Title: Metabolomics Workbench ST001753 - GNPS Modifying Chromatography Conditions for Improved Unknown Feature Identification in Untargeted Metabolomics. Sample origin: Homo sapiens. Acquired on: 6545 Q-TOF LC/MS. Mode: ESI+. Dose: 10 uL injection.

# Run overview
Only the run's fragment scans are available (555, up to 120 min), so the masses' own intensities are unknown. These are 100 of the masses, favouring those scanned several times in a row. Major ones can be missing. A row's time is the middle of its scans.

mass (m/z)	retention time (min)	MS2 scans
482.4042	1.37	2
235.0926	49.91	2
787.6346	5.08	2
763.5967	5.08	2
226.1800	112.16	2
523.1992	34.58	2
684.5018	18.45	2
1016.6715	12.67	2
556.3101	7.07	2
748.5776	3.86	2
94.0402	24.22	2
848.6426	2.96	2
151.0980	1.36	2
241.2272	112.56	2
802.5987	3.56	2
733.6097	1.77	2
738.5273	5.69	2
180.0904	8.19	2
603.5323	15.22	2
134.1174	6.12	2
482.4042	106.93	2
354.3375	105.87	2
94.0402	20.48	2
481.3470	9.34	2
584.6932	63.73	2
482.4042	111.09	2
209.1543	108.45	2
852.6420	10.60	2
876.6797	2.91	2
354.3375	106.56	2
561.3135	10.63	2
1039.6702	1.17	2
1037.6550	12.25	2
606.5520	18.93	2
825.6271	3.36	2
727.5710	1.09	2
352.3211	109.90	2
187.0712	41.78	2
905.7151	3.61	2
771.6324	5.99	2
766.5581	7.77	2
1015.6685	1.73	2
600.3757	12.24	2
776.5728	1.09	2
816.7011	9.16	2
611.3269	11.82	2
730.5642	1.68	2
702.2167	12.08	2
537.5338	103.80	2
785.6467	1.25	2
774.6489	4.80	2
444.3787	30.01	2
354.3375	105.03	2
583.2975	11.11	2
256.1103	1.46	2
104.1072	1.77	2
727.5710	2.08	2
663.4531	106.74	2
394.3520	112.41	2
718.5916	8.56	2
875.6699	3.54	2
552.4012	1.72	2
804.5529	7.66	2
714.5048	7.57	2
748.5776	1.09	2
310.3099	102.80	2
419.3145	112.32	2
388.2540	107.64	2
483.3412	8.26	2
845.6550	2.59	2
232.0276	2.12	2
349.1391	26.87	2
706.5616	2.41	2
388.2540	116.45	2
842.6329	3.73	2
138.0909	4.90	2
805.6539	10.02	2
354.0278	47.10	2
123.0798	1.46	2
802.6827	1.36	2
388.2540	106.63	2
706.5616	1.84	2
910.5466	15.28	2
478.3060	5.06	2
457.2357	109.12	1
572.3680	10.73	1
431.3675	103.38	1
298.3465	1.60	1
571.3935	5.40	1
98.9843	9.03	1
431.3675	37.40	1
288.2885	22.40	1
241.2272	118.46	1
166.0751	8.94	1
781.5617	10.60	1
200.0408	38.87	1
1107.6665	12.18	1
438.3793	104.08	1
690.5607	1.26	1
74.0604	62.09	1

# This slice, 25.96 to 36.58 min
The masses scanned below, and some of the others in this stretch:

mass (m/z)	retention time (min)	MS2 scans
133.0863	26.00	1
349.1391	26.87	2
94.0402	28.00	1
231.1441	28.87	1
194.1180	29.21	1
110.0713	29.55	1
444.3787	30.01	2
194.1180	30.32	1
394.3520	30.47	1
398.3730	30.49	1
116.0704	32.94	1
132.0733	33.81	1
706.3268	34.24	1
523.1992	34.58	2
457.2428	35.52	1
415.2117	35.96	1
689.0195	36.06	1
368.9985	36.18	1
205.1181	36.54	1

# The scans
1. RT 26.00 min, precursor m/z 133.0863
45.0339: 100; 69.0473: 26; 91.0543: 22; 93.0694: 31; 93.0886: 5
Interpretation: Likely formula C6H12O3 ([M+H]+, ion C6H13O3+). (p = 0.79).
Possible structures for C6H12O3 [M+H]+ (probability): 4-methoxy-2-methyloxolan-3-ol, COC1COC(C)C1O 0.28; 2-Ethoxyethyl acetate, CCOCCOC(C)=O 0.07; Paraldehyde, CC1OC(C)OC(C)O1 0.05; other 0.60
Peak assignments: 45.0339 = C2H5O+

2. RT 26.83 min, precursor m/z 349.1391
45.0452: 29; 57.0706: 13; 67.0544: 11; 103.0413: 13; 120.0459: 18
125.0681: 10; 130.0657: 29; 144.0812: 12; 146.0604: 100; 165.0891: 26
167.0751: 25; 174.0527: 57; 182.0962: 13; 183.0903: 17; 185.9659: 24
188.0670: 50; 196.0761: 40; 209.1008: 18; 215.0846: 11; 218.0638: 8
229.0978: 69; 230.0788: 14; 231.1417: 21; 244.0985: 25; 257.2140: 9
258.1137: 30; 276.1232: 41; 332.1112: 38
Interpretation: Best ion formula, uncertain: C17H21N2O6+. (p = 0.60).
Peak assignments: 57.0706 = C4H9+; 67.0544 = C5H7+; 103.0413 = C7H5N+•; 130.0657 = C9H8N+; 144.0812 = C10H10N+; 146.0604 = C9H8NO+; 182.0962 = C13H12N+; 183.0903 = C12H11N2+; 196.0761 = C13H10NO+; 229.0978 = C13H13N2O2+; 230.0788 = C10H14O6+•; 258.1137 = C15H16NO3+; 276.1232 = C15H18NO4+; 332.1112 = C17H18NO6+

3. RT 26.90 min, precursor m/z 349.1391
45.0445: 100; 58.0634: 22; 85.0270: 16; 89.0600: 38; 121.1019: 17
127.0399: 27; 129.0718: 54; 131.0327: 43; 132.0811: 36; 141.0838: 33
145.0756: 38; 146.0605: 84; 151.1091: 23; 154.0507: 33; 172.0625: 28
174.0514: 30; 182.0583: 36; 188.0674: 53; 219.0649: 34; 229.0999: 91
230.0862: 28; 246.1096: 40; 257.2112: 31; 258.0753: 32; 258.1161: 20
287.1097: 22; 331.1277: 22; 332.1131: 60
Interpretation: Best ion formula, uncertain: C17H21N2O6+. (p = 0.60).
Peak assignments: 89.0600 = C4H9O2+; 121.1019 = C9H13+; 127.0399 = C6H7O3+; 131.0327 = C5H7O4+; 132.0811 = C9H10N+; 145.0756 = C9H9N2+; 146.0605 = C9H8NO+; 154.0507 = C7H8NO3+; 172.0625 = C10H8N2O+•; 182.0583 = C9H10O4+•; 219.0649 = C12H11O4+; 258.0753 = C14H12NO4+; 331.1277 = C17H19N2O5+; 332.1131 = C17H18NO6+

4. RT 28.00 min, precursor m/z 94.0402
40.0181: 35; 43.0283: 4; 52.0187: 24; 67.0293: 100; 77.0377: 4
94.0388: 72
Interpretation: Likely formula C4H3N3 ([M+H]+, ion C4H4N3+). (p = 0.99).
Possible structures for C4H3N3 [M+H]+ (probability): 1H-imidazole-5-carbonitrile, N#Cc1cnc[nH]1 0.08; 2-(aminomethylidene)propanedinitrile, N#CC(C#N)=CN 0.07; other 0.85
Peak assignments: 40.0181 = C2H2N+; 52.0187 = C3H2N+; 67.0293 = C3H3N2+; 94.0388 = precursor

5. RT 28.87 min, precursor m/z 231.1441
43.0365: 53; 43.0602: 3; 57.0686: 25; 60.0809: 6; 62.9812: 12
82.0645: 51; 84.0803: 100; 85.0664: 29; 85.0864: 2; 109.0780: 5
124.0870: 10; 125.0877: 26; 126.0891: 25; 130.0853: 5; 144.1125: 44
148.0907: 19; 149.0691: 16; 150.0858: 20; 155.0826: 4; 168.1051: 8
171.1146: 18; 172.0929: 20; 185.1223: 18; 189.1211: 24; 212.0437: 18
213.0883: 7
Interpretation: Best ion formula, uncertain: C12H16N5+. What was isolated is the M+1 isotope of that ion.

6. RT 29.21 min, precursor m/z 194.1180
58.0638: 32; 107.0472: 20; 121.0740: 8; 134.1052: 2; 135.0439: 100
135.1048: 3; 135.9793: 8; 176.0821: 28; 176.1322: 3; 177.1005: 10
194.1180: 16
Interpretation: [M]+ of C11H16NO2; best candidate, uncertain: (4-carboxyphenyl)methyl-trimethylazanium, C[N+](C)(C)Cc1ccc(C(=O)O)cc1. (p = 0.55).
Possible structures for C11H16NO2 [M]+ (probability): (4-carboxyphenyl)methyl-trimethylazanium, C[N+](C)(C)Cc1ccc(C(=O)O)cc1 0.55; (3-carboxyphenyl)methyl-trimethylazanium, C[N+](C)(C)Cc1cccc(C(=O)O)c1 0.06; other 0.39
Peak assignments: 58.0638 = C3H8N+; 135.0439 = C8H7O2+; 176.0821 = C11H12O2+•; 194.1180 = precursor

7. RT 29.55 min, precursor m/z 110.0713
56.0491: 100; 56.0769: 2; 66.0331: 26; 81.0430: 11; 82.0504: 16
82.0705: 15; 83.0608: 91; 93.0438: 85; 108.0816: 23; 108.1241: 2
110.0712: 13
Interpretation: Likely formula C5H7N3 ([M+H]+, ion C5H8N3+). (p = 0.88).
Possible structures for C5H7N3 [M+H]+ (probability): 2-(1H-imidazol-5-yl)ethenamine, NC=Cc1cnc[nH]1 0.06; 3,4-diaminopyridine, N=c1cc[nH]cc1N 0.04; other 0.90
Peak assignments: 56.0491 = C3H6N+; 66.0331 = C4H4N+; 83.0608 = C4H7N2+; 93.0438 = C5H5N2+; 110.0712 = precursor

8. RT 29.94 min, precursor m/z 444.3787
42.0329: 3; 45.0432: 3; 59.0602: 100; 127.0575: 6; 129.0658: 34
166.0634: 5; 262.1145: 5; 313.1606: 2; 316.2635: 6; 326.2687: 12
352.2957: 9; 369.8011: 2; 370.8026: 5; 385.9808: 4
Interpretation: Candidate ion formulas, none certain: C24H50N3O4+ 0.50. If right, neutral C24H49N3O4, [M+H]+. Assuming C24H50N3O4+: assigned ions: 326.2687 C19H36NO3+, 316.2635 C21H34NO+, 129.0658 C5H9N2O2+, 59.0602 C2H7N2+. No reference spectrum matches.

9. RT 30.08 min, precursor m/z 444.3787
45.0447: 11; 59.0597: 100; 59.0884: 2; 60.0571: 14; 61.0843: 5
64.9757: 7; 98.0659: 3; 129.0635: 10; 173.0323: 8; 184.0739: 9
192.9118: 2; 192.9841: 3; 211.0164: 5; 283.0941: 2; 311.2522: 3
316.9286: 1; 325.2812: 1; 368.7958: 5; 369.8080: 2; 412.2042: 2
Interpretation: Low-mass fragments fit 59.0597 C2H7N2+. Candidate ion formulas, none certain: C24H50N3O4+ 0.11. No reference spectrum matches.

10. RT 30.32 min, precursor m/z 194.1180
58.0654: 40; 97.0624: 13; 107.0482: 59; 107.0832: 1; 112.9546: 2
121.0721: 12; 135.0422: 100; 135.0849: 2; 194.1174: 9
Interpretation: Best ion formula, uncertain: C11H16NO2+. This spectrum alone may not be enough to confirm it. Much of the strong signal is not assigned to this ion.

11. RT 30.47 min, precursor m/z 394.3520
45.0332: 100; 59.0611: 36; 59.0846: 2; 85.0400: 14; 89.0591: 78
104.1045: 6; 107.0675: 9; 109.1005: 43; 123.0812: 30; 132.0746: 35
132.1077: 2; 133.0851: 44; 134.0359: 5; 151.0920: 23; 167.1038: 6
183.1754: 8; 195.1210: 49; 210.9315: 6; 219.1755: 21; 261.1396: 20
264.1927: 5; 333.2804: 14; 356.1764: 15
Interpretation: Likely formula C21H44O5 ([M+NH4]+, ion C21H48NO5+). (p = 0.89). Likely class: Organooxygen compounds. A better scan would help confirm this.
Possible structures for C21H44O5 [M+NH4]+ (probability): 2-[2-[2-(2-tridecoxyethoxy)ethoxy]ethoxy]ethanol, CCCCCCCCCCCCCOCCOCCOCCOCCO 0.14; CCCCCCCCCCCC(C)OCCOCCOCCOCCO (in silico) 0.03; other 0.83
Peak assignments: 45.0332 = C2H5O+; 109.1005 = C8H13+; 123.0812 = C8H11O+; 183.1754 = C12H23O+; 195.1210 = C8H19O5+

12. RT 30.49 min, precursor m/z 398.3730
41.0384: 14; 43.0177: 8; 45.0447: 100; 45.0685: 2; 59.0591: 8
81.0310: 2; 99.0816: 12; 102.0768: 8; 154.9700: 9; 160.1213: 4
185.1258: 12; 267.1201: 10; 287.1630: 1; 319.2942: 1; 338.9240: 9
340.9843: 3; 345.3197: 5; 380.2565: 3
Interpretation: Low-mass fragments fit 59.0591 C2H7N2+, 43.0177 C2H3O+, 41.0384 C3H5+. Candidate ion formulas, none certain: C23H48N3O2+ 0.16. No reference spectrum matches.

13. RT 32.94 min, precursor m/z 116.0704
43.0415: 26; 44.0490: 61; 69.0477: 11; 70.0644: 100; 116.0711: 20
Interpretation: Tentatively Proline, O=C(O)C1CCCN1 or a related isomer (C5H9NO2, [M+H]+). (p = 0.64). Likely class: Carboxylic acids and derivatives.
Possible structures for C5H9NO2 [M+H]+ (probability): Proline, O=C(O)C1CCCN1 0.36; 2-(ethylideneamino)propanoic acid, CC=NC(C)C(=O)O 0.06; 2-(aziridin-1-yl)propanoic acid, CC(C(=O)O)N1CC1 0.04; other 0.54
Peak assignments: 44.0490 = C2H6N+; 70.0644 = C4H8N+; 116.0711 = precursor

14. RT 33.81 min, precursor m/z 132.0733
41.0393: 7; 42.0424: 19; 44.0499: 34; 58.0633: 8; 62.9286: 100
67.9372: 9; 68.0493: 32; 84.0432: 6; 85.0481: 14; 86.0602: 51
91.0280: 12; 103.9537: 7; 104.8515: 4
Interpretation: No formula scored well. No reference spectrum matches.

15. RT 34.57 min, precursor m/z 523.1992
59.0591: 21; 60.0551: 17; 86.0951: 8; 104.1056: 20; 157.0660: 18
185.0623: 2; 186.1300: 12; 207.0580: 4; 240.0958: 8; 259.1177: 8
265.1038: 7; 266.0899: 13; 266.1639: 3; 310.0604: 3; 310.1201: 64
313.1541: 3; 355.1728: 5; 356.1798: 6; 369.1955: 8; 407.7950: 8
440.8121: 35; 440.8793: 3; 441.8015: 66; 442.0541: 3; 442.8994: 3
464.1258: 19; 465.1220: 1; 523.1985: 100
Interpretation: Mass differences fit C3H9N to 464.1258. Low-mass fragments fit 104.1056 C5H14NO+, 86.0951 C5H12N+, 59.0591 C2H7N2+. No formula scored well. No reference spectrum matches.

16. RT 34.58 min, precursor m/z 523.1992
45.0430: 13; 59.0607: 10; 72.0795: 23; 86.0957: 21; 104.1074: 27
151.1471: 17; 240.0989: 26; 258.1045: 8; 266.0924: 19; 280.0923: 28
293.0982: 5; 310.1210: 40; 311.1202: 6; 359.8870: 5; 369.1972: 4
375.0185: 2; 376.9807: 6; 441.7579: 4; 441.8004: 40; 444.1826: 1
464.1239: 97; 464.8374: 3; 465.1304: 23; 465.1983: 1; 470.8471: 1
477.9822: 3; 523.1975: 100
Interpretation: Mass differences fit C3H9N to 464.1239. Low-mass fragments fit 104.1074 C5H14NO+, 86.0957 C5H12N+, 72.0795 C4H10N+, 59.0607 C2H7N2+. No formula scored well. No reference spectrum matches.

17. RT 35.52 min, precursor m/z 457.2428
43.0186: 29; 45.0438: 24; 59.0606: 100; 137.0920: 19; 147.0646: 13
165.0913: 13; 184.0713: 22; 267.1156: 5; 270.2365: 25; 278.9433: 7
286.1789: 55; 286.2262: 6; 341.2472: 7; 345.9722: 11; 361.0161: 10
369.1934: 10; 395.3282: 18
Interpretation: Low-mass fragments fit 59.0606 C2H7N2+, 43.0186 C2H3O+. No formula scored well. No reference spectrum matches.

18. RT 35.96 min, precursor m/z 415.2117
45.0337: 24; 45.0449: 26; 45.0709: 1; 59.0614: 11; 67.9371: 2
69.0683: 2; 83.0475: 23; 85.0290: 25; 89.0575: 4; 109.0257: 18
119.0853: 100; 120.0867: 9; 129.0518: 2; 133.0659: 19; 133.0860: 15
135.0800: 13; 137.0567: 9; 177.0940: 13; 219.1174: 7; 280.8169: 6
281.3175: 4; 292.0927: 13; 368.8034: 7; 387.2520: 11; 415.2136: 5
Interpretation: The ion is C24H31O6+. (p = 0.94).
Peak assignments: 45.0337 = C2H5O+; 85.0290 = C4H5O2+; 119.0853 = C9H11+; 135.0800 = C9H11O+; 219.1174 = C17H15+; 292.0927 = C15H16O6+•; 415.2136 = precursor

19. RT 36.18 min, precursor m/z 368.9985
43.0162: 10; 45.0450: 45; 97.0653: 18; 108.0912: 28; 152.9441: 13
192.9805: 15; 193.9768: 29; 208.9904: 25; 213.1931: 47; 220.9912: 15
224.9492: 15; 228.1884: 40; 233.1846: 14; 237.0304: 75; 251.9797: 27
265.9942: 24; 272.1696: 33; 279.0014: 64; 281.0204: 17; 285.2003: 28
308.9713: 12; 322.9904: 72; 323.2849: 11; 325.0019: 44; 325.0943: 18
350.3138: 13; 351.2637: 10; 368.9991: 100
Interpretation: Mass differences fit CH2O2 to 322.9904. Low-mass fragments fit 97.0653 C6H9O+. No formula scored well. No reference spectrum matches.

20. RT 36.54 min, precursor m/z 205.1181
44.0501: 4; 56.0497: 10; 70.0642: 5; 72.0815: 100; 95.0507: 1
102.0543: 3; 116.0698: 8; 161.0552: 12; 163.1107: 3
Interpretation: Likely formula C8H16N2O4 ([M+H]+, ion C8H17N2O4+). (p = 0.97). Likely class: Carboxylic acids and derivatives.
Peak assignments: 56.0497 = C3H6N+; 70.0642 = C4H8N+; 72.0815 = C4H10N+; 116.0698 = C5H10NO2+; 161.0552 = C5H9N2O4+

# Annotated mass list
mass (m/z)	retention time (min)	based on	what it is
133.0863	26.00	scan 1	probably C6H12O3 [M+H]+
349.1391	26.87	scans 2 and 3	tentatively C17H21N2O6+
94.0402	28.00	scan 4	probably C4H3N3 [M+H]+
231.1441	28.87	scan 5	perhaps an isotope peak of C12H16N5+
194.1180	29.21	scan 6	tentatively (4-carboxyphenyl)methyl-trimethylazanium, C11H16NO2 [M]+, usually a lab contaminant
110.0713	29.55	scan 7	probably C5H7N3 [M+H]+
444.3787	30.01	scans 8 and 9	unknown
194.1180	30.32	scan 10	tentatively C11H16NO2+ (the spectrum may be mixed)
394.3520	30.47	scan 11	probably C21H44O5 [M+NH4]+
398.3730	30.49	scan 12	unknown
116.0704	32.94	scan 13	tentatively Proline or an isomer, C5H9NO2 [M+H]+
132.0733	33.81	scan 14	unknown
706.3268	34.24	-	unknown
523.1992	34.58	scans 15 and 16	unknown
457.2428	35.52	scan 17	unknown
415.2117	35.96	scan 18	C24H31O6+
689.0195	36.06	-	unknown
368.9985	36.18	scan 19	unknown
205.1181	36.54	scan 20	probably C8H16N2O4 [M+H]+